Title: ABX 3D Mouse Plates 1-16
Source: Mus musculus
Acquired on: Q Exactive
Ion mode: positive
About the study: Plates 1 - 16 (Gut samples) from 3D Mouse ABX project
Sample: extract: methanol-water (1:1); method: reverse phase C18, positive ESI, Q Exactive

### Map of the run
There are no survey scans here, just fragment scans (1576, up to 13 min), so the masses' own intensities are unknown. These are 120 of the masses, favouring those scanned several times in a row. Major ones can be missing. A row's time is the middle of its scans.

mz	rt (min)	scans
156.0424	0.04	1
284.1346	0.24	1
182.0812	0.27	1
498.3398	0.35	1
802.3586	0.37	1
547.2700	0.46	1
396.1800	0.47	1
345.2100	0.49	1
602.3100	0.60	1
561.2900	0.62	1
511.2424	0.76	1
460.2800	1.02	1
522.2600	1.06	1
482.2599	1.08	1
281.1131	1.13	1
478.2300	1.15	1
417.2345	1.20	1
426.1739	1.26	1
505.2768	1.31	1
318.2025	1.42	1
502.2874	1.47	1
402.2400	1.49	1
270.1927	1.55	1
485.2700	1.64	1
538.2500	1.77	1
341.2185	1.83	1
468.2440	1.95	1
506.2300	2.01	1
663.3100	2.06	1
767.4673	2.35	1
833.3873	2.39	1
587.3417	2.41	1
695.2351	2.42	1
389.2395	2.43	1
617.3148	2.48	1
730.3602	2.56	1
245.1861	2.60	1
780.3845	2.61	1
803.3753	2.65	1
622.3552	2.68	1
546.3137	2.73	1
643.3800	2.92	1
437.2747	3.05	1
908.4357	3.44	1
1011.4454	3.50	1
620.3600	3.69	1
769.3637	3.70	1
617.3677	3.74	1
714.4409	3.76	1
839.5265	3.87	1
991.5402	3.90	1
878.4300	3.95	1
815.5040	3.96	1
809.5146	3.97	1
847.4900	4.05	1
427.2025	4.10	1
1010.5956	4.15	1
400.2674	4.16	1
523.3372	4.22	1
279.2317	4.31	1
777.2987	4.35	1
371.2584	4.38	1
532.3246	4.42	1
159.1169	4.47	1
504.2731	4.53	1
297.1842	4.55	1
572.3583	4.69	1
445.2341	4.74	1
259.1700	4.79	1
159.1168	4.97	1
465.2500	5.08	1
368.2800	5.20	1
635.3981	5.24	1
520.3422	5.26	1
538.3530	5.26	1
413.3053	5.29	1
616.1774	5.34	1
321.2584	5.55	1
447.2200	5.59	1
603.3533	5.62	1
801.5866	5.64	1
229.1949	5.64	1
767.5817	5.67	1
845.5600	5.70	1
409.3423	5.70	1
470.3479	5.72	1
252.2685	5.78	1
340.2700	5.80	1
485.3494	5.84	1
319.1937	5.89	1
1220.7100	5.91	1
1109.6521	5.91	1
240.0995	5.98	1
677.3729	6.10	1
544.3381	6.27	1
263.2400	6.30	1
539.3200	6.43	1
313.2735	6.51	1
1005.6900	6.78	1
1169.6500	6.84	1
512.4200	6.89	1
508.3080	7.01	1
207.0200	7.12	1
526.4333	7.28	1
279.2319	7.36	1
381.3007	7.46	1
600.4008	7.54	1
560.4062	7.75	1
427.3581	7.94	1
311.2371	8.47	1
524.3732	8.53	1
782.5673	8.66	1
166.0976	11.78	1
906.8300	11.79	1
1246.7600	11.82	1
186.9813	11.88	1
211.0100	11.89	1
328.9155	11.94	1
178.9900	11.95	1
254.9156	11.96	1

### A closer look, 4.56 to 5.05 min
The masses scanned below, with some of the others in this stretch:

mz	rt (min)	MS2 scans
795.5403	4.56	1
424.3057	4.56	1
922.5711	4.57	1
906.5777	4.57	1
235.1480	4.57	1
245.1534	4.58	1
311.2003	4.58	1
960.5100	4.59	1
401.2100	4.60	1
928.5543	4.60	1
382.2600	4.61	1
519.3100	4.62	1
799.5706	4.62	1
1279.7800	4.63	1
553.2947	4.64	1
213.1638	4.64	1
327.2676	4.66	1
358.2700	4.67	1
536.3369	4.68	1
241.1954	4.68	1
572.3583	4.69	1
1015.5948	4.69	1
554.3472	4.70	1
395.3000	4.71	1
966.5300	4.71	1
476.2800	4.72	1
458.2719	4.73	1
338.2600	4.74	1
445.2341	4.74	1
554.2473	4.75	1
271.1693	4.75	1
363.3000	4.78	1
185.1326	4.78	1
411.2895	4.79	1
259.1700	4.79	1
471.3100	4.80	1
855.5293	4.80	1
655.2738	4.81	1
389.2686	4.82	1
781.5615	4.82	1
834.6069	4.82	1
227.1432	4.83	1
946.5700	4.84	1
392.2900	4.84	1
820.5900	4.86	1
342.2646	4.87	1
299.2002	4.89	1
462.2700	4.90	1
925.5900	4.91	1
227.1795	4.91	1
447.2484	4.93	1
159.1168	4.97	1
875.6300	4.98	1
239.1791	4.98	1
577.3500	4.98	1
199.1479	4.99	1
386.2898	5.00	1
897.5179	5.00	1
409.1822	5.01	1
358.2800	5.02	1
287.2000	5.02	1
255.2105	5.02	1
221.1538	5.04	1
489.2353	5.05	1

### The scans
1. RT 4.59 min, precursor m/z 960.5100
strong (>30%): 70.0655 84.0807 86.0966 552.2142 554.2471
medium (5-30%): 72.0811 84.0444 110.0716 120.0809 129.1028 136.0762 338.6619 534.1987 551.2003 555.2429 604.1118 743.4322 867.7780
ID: Fragments with one fitting formula: 136.0762 C8H10NO+, 129.1028 C6H13N2O+, 120.0809 C8H10N+, 110.0716 C5H8N3+, 86.0966 C5H12N+, 84.0807 C5H10N+, 84.0444 C4H6NO+, 72.0811 C4H10N+, 70.0655 C4H8N+. Often a marker: 86.0966 (leucine or isoleucine immonium), 84.0807 (lysine or pipecolate immonium), 70.0655 (proline immonium); isomers are possible. Formula: undetermined. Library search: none.

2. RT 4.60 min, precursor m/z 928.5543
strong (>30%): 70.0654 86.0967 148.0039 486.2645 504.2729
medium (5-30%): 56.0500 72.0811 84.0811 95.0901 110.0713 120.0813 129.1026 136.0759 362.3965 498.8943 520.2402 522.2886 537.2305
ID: Fragments with one fitting formula: 136.0759 C8H10NO+, 129.1026 C6H13N2O+, 120.0813 C8H10N+, 110.0713 C5H8N3+, 86.0967 C5H12N+, 84.0811 C5H10N+, 72.0811 C4H10N+, 70.0654 C4H8N+, 56.0500 C3H6N+. Often a marker: 86.0967 (leucine or isoleucine immonium), 70.0654 (proline immonium); isomers are possible. Formula: undetermined. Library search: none.

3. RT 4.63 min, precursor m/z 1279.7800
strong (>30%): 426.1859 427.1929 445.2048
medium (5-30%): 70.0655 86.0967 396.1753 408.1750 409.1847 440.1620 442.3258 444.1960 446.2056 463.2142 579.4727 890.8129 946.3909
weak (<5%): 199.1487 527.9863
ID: Fragments with one fitting formula: 86.0967 C5H12N+, 70.0655 C4H8N+. Formula: undetermined. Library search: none.

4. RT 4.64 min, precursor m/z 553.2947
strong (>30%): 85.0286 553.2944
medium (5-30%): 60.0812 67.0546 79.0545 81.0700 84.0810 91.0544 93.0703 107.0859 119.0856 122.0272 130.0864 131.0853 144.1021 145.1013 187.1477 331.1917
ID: Tentative formulas, best first: C28H45N2O7S+, score 0.57. Assuming C28H45N2O7S+: assigned ions: 331.1917 C20H27O4+, 187.1477 C14H19+, 145.1013 C11H13+, 144.1021 C7H14NO2+, 131.0853 C10H11+, 130.0864 C6H12NO2+, 122.0272 C3H8NO2S+, 119.0856 C9H11+, 107.0859 C8H11+, 93.0703 C7H9+, 91.0544 C7H7+, 85.0286 C4H5O2+, 84.0810 C5H10N+, 81.0700 C6H9+, 79.0545 C6H7+, 67.0546 C5H7+, 60.0812 C3H10N+. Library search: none.

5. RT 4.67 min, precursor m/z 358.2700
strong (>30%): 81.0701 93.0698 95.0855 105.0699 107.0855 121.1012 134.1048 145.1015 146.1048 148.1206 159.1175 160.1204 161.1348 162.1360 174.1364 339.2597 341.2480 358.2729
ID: Ion C18H36N3O4+, likely [M+H]+ of C18H35N3O4; structure open. A better scan would help confirm this. (p = 0.81).
Annotated peaks: m/z 81.0701 C6H9+; m/z 93.0698 C7H9+; m/z 95.0855 C7H11+; m/z 105.0699 C8H9+; m/z 107.0855 C8H11+; m/z 121.1012 C9H13+; m/z 145.1015 C11H13+; m/z 159.1175 C12H15+; m/z 358.2729 C18H36N3O4+ (precursor)
Possible structures for C18H35N3O4 [M+H]+ (probability): Leu-leu-leu, CC(C)CC(N)C(=O)NC(CC(C)C)C(=O)NC(CC(C)C)C(=O)O, p=12%; Ile-Ile-Ile, CCC(C)C(N)C(=O)NC(C(=O)NC(C(=O)O)C(C)CC)C(C)CC, p=3%; not listed, p=85%

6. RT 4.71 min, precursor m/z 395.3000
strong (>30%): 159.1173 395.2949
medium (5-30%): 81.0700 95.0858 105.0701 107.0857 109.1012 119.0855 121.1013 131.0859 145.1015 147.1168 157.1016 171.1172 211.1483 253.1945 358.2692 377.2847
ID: Fragments with one fitting formula: 171.1172 C13H15+, 159.1173 C12H15+, 157.1016 C12H13+, 147.1168 C11H15+, 145.1015 C11H13+, 131.0859 C10H11+, 121.1013 C9H13+, 119.0855 C9H11+, 109.1012 C8H13+, 107.0857 C8H11+, 105.0701 C8H9+, 95.0858 C7H11+, 81.0700 C6H9+. Formula: undetermined. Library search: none.

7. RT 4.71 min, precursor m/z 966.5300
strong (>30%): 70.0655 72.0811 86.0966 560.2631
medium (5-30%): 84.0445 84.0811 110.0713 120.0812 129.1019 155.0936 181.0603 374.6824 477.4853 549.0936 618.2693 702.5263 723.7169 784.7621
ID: Fragments with one fitting formula: 120.0812 C8H10N+, 110.0713 C5H8N3+, 86.0966 C5H12N+, 84.0811 C5H10N+, 84.0445 C4H6NO+, 72.0811 C4H10N+, 70.0655 C4H8N+. Often a marker: 86.0966 (leucine or isoleucine immonium), 84.0445 (glutamate or glutamine fragment), 70.0655 (proline immonium); isomers are possible. Formula: undetermined. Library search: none.

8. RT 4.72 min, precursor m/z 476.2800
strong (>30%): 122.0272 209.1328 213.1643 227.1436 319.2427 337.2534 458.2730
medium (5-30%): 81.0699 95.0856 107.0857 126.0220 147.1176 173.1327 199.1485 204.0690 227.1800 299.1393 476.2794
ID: Fragments with one fitting formula: 173.1327 C13H17+, 147.1176 C11H15+, 107.0857 C8H11+, 95.0856 C7H11+, 81.0699 C6H9+. Formula: undetermined. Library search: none.

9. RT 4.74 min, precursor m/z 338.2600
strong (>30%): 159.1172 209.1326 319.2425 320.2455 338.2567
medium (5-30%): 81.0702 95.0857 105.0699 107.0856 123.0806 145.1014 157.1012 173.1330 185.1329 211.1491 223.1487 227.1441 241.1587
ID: Fragments with one fitting formula: 173.1330 C13H17+, 159.1172 C12H15+, 157.1012 C12H13+, 145.1014 C11H13+, 123.0806 C8H11O+, 107.0856 C8H11+, 105.0699 C8H9+, 95.0857 C7H11+, 81.0702 C6H9+. Formula: undetermined. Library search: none.

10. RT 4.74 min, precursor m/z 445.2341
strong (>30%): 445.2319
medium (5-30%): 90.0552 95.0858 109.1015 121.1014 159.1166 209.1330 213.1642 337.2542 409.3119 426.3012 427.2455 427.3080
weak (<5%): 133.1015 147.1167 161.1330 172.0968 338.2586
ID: Fragments with one fitting formula: 172.0968 C8H14NO3+, 161.1330 C12H17+, 159.1166 C12H15+, 147.1167 C11H15+, 133.1015 C10H13+, 121.1014 C9H13+, 109.1015 C8H13+, 95.0858 C7H11+, 90.0552 C3H8NO2+. Formula: undetermined. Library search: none.

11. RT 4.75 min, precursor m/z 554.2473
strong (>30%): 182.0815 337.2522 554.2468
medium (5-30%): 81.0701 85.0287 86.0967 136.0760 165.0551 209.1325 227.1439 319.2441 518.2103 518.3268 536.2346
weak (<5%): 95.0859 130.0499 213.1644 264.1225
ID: Fragments with one fitting formula: 136.0760 C8H10NO+, 130.0499 C5H8NO3+, 95.0859 C7H11+, 86.0967 C5H12N+, 85.0287 C4H5O2+, 81.0701 C6H9+. Often a marker: 136.0760 (tyrosine immonium), 86.0967 (leucine or isoleucine immonium); isomers are possible. Formula: undetermined. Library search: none.

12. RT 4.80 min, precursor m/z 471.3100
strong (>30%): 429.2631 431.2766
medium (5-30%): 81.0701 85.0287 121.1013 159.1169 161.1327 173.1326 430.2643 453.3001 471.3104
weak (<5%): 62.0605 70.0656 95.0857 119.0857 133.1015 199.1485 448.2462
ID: Ion formula probably C29H43O5+. A better scan would help confirm this.

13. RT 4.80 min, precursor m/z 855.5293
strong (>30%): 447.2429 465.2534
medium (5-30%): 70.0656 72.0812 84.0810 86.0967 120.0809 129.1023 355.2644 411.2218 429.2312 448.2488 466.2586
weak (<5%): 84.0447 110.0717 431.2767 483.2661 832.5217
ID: Fragments with one fitting formula: 129.1023 C6H13N2O+, 120.0809 C8H10N+, 86.0967 C5H12N+, 84.0810 C5H10N+, 72.0812 C4H10N+, 70.0656 C4H8N+. Often a marker: 86.0967 (leucine or isoleucine immonium); isomers are possible. Formula: undetermined. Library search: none.

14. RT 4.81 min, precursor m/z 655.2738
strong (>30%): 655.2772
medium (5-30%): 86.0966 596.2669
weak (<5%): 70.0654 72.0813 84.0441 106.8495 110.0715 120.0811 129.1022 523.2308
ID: Ion formula probably C36H39N4O8+. A better scan would help confirm this. (p = 0.72).
Annotated peaks: m/z 70.0654 C4H8N+; m/z 72.0813 C4H10N+; m/z 84.0441 C4H6NO+; m/z 86.0966 C5H12N+; m/z 110.0715 C5H8N3+; m/z 120.0811 C8H10N+; m/z 129.1022 C6H13N2O+; m/z 523.2308 C28H33N3O7+•; m/z 655.2772 C36H39N4O8+ (precursor)

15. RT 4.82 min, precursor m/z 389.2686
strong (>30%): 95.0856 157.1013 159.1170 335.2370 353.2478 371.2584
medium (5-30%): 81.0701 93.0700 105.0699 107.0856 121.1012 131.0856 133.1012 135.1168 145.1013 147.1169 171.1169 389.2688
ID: Ion C24H37O4+, likely [M+H-2H2O]+ of C24H40O6; structure open. (p = 0.81). Likely class: Steroids and steroid derivatives.
Annotated peaks: m/z 81.0701 C6H9+; m/z 93.0700 C7H9+; m/z 95.0856 C7H11+; m/z 105.0699 C8H9+; m/z 107.0856 C8H11+; m/z 121.1012 C9H13+; m/z 131.0856 C10H11+; m/z 133.1012 C10H13+; m/z 135.1168 C10H15+; m/z 145.1013 C11H13+; m/z 147.1169 C11H15+; m/z 157.1013 C12H13+; m/z 159.1170 C12H15+; m/z 171.1169 C13H15+; m/z 335.2370 C24H31O+ loss of 3 H2O; m/z 353.2478 C24H33O2+ loss of 2 H2O; m/z 371.2584 C24H35O3+ loss of H2O; m/z 389.2688 C24H37O4+ (precursor)
Possible structures (probability): 3beta,7alpha,12alpha-Trihydroxychol-5-en-24-oic Acid, CC(CCC(=O)O)C1CCC2C3C(O)C=C4CC(O)CCC4(C)C3CC(O)C12C as [M+H-H2O]+, p=11%; CC(CCC(=O)O)C1CCC2C3C(O)C(O)C4CC(O)CCC4(C)C3CC(O)C12C as [M+H-2H2O]+, p=5%; CC(CCC(=O)O)C1CCC2C3C(=O)C(O)C4CC(O)CCC4(C)C3CCC12C as [M+H-H2O]+, p=4%; not listed, p=80%

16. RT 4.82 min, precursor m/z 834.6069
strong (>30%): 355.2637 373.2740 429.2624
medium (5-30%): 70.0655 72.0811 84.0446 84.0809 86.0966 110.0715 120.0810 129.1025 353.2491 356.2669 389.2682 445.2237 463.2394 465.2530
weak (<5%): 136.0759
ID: [2M+NH4]+ of C24H40O5; a weak lead is cholic acid, CC(CCC(=O)O)C1CCC2C3C(O)CC4CC(O)CCC4(C)C3CC(O)C12C or something close to it. This ion alone may not settle the call. (p = 0.62).
Annotated peaks: m/z 70.0655 C4H8N+; m/z 72.0811 C4H10N+; m/z 84.0446 C4H6NO+; m/z 84.0809 C5H10N+; m/z 86.0966 C5H12N+; m/z 120.0810 C8H10N+; m/z 136.0759 C8H10NO+; m/z 353.2491 C24H33O2+; m/z 355.2637 C24H35O2+; m/z 373.2740 C24H37O3+; m/z 389.2682 C24H37O4+; m/z 445.2237 C25H33O7+

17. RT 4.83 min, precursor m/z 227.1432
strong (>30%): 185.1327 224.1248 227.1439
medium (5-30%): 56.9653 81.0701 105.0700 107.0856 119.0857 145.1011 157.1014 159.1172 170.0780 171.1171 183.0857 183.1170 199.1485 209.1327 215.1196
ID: The ion is C16H19O+. (p = 0.96).
Annotated peaks: m/z 81.0701 C6H9+ loss of C10H10O; m/z 105.0700 C8H9+ loss of C8H10O; m/z 107.0856 C8H11+ loss of C8H8O; m/z 119.0857 C9H11+ loss of C7H8O; m/z 145.1011 C11H13+ loss of C5H6O; m/z 157.1014 C12H13+ loss of C4H6O; m/z 159.1172 C12H15+ loss of C4H4O; m/z 171.1171 C13H15+ loss of C3H4O; m/z 183.1170 C14H15+ loss of C2H4O; m/z 185.1327 C14H17+ loss of C2H2O; m/z 199.1485 C15H19+ loss of CO; m/z 209.1327 C16H17+ loss of H2O; m/z 227.1439 C16H19O+ (precursor)

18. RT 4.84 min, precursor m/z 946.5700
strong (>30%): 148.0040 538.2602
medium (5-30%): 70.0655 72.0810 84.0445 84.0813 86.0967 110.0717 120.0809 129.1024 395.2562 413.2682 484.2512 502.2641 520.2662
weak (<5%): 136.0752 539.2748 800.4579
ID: Fragments with one fitting formula: 129.1024 C6H13N2O+, 120.0809 C8H10N+, 110.0717 C5H8N3+, 86.0967 C5H12N+, 84.0813 C5H10N+, 84.0445 C4H6NO+, 72.0810 C4H10N+, 70.0655 C4H8N+. Often a marker: 86.0967 (leucine or isoleucine immonium), 70.0655 (proline immonium); isomers are possible. Formula: undetermined. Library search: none.

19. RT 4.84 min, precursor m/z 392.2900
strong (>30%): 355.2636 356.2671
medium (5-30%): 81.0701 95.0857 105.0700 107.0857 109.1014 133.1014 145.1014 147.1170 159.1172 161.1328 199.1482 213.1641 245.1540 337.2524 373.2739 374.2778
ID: Fragments with one fitting formula: 161.1328 C12H17+, 159.1172 C12H15+, 147.1170 C11H15+, 145.1014 C11H13+, 133.1014 C10H13+, 109.1014 C8H13+, 107.0857 C8H11+, 105.0700 C8H9+, 95.0857 C7H11+, 81.0701 C6H9+. Formula: undetermined. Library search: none.

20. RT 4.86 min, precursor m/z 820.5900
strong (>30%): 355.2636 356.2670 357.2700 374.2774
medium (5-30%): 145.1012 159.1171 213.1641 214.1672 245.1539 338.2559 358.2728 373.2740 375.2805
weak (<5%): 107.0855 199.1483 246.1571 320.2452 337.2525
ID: Fragments with one fitting formula: 159.1171 C12H15+, 145.1012 C11H13+. Formula: undetermined. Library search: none.

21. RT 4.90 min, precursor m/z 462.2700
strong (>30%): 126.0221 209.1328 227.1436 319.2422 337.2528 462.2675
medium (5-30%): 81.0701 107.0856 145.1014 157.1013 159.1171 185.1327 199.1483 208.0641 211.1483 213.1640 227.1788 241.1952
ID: Ion formula probably C26H40NO4S+. (p = 0.64).
Annotated peaks: m/z 81.0701 C6H9+; m/z 107.0856 C8H11+; m/z 126.0221 C2H8NO3S+; m/z 145.1014 C11H13+; m/z 157.1013 C12H13+; m/z 159.1171 C12H15+; m/z 185.1327 C14H17+; m/z 199.1483 C15H19+; m/z 208.0641 C7H14NO4S+; m/z 209.1328 C16H17+; m/z 211.1483 C16H19+; m/z 213.1640 C16H21+; m/z 227.1436 C16H19O+; m/z 227.1788 C17H23+; m/z 241.1952 C18H25+; m/z 319.2422 C24H31+; m/z 337.2528 C24H33O+ loss of C2H7NO3S; m/z 462.2675 C26H40NO4S+ (precursor)

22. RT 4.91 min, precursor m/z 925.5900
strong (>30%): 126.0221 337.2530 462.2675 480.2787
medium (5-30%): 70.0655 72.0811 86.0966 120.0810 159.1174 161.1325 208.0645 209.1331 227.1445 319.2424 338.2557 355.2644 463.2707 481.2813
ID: Fragments with one fitting formula: 161.1325 C12H17+, 159.1174 C12H15+, 120.0810 C8H10N+, 86.0966 C5H12N+, 72.0811 C4H10N+, 70.0655 C4H8N+. Formula: undetermined. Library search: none.

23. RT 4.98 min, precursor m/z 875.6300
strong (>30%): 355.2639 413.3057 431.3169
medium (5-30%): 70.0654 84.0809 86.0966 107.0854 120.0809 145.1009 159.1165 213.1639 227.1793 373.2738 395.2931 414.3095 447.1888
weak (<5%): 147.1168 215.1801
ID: Fragments with one fitting formula: 159.1165 C12H15+, 145.1009 C11H13+, 120.0809 C8H10N+, 107.0854 C8H11+, 86.0966 C5H12N+, 84.0809 C5H10N+, 70.0654 C4H8N+. Formula: undetermined. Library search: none.

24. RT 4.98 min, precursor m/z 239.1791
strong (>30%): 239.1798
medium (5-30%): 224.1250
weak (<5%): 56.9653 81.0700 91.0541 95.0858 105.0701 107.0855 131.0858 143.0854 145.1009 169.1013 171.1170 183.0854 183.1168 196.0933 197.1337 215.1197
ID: Precursor loses C4H8 to 183.1168. Fragments with one fitting formula: 171.1170 C13H15+, 169.1013 C13H13+, 145.1009 C11H13+, 143.0854 C11H11+, 131.0858 C10H11+, 107.0855 C8H11+, 105.0701 C8H9+, 95.0858 C7H11+, 91.0541 C7H7+, 81.0700 C6H9+. Formula: undetermined. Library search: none.

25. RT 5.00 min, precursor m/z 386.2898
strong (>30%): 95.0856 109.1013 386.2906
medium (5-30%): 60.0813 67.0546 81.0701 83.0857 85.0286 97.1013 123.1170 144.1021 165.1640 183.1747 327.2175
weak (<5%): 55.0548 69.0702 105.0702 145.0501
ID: Ion C21H40NO5+, likely [M+H]+ of C21H39NO5; structure open. (p = 0.84).
Annotated peaks: m/z 55.0548 C4H7+; m/z 60.0813 C3H10N+; m/z 67.0546 C5H7+; m/z 69.0702 C5H9+; m/z 81.0701 C6H9+; m/z 83.0857 C6H11+; m/z 85.0286 C4H5O2+; m/z 95.0856 C7H11+; m/z 97.1013 C7H13+; m/z 105.0702 C8H9+; m/z 109.1013 C8H13+; m/z 123.1170 C9H15+; m/z 144.1021 C7H14NO2+; m/z 145.0501 C6H9O4+; m/z 165.1640 C12H21+; m/z 183.1747 C12H23O+; m/z 327.2175 C18H31O5+ loss of C3H9N; m/z 386.2906 C21H40NO5+ (precursor)

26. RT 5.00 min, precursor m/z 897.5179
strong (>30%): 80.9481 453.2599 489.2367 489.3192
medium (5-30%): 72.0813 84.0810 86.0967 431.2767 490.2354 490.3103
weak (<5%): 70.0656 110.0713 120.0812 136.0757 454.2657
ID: Fragments with one fitting formula: 86.0967 C5H12N+, 84.0810 C5H10N+, 72.0813 C4H10N+. Formula: undetermined. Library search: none.

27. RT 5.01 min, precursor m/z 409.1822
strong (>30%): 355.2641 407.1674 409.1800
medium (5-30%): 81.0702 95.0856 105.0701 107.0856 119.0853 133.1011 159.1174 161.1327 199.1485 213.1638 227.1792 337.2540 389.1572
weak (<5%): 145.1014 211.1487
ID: Fragments with one fitting formula: 161.1327 C12H17+, 159.1174 C12H15+, 145.1014 C11H13+, 133.1011 C10H13+, 119.0853 C9H11+, 107.0856 C8H11+, 105.0701 C8H9+, 95.0856 C7H11+, 81.0702 C6H9+. Formula: undetermined. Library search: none.

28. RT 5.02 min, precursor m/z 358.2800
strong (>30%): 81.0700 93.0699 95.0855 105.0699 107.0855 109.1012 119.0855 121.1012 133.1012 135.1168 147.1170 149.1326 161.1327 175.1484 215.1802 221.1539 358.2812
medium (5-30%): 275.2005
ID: Fragments with one fitting formula: 149.1326 C11H17+, 147.1170 C11H15+, 135.1168 C10H15+, 133.1012 C10H13+, 121.1012 C9H13+, 119.0855 C9H11+, 109.1012 C8H13+, 107.0855 C8H11+, 105.0699 C8H9+, 95.0855 C7H11+, 93.0699 C7H9+, 81.0700 C6H9+. Formula: undetermined. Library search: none.

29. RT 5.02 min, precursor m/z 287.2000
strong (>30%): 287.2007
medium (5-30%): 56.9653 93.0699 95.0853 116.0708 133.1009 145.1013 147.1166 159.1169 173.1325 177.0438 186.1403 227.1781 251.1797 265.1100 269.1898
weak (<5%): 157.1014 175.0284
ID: Ion formula probably C19H27O2+. A better scan would help confirm this. (p = 0.89).
Annotated peaks: m/z 93.0699 C7H9+ loss of C12H18O2; m/z 95.0853 C7H11+ loss of C12H16O2; m/z 133.1009 C10H13+ loss of C9H14O2; m/z 145.1013 C11H13+ loss of C8H14O2; m/z 147.1166 C11H15+ loss of C8H12O2; m/z 157.1014 C12H13+ loss of C7H14O2; m/z 159.1169 C12H15+ loss of C7H12O2; m/z 173.1325 C13H17+ loss of C6H10O2; m/z 186.1403 C14H18+•; m/z 251.1797 C19H23+ loss of 2 H2O; m/z 269.1898 C19H25O+ loss of H2O; m/z 287.2007 C19H27O2+ (precursor)

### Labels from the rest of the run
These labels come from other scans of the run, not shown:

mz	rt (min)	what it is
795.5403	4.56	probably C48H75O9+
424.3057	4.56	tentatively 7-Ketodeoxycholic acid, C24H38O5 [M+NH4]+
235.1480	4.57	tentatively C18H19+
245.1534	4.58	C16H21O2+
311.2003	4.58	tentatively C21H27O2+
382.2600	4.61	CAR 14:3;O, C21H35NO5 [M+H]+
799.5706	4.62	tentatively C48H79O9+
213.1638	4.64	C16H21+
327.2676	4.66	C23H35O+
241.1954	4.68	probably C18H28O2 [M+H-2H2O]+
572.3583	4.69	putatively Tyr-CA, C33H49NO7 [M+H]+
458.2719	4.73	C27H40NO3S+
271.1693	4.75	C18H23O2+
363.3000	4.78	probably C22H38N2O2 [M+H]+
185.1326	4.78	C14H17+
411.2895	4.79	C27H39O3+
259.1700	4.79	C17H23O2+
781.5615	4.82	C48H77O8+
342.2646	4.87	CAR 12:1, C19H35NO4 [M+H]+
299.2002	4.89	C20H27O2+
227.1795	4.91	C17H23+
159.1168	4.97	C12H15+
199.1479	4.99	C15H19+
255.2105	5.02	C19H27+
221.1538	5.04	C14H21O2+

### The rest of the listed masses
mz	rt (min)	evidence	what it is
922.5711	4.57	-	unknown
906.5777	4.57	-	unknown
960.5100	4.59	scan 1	unknown
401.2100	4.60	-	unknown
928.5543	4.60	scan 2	unknown
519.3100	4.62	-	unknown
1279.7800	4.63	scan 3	unknown
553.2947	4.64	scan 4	unknown
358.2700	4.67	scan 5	probably C18H35N3O4 [M+H]+
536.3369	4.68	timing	probably [M+H-2H2O]+ of the molecule that gives 572.3583 (putatively Tyr-CA)
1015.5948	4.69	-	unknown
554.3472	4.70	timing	probably [M+H-H2O]+ of the molecule that gives 572.3583 (putatively Tyr-CA)
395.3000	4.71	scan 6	unknown
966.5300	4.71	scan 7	unknown
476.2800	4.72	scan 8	unknown
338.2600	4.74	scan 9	unknown
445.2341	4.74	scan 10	unknown
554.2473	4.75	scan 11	unknown
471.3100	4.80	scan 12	tentatively C29H43O5+
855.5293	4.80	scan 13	unknown
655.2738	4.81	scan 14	tentatively C36H39N4O8+
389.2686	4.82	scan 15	probably C24H40O6 [M+H-2H2O]+
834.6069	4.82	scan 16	tentatively cholic acid or an isomer, C24H40O5 [2M+NH4]+
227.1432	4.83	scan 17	C16H19O+
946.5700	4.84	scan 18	unknown
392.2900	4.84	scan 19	unknown
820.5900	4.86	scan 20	unknown
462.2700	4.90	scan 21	tentatively C26H40NO4S+
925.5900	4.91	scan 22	unknown
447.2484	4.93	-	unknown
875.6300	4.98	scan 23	unknown
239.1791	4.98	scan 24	unknown
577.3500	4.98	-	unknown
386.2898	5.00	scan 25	probably C21H39NO5 [M+H]+
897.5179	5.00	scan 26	unknown
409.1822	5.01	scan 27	unknown
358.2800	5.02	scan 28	unknown
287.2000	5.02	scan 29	tentatively C19H27O2+
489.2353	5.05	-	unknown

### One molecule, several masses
- At 4.69 min, 3 masses probably come from one molecule, putatively Tyr-CA (C33H49NO7): 572.3583 [M+H]+, 554.3472 [M+H-H2O]+ and 536.3369 [M+H-2H2O]+.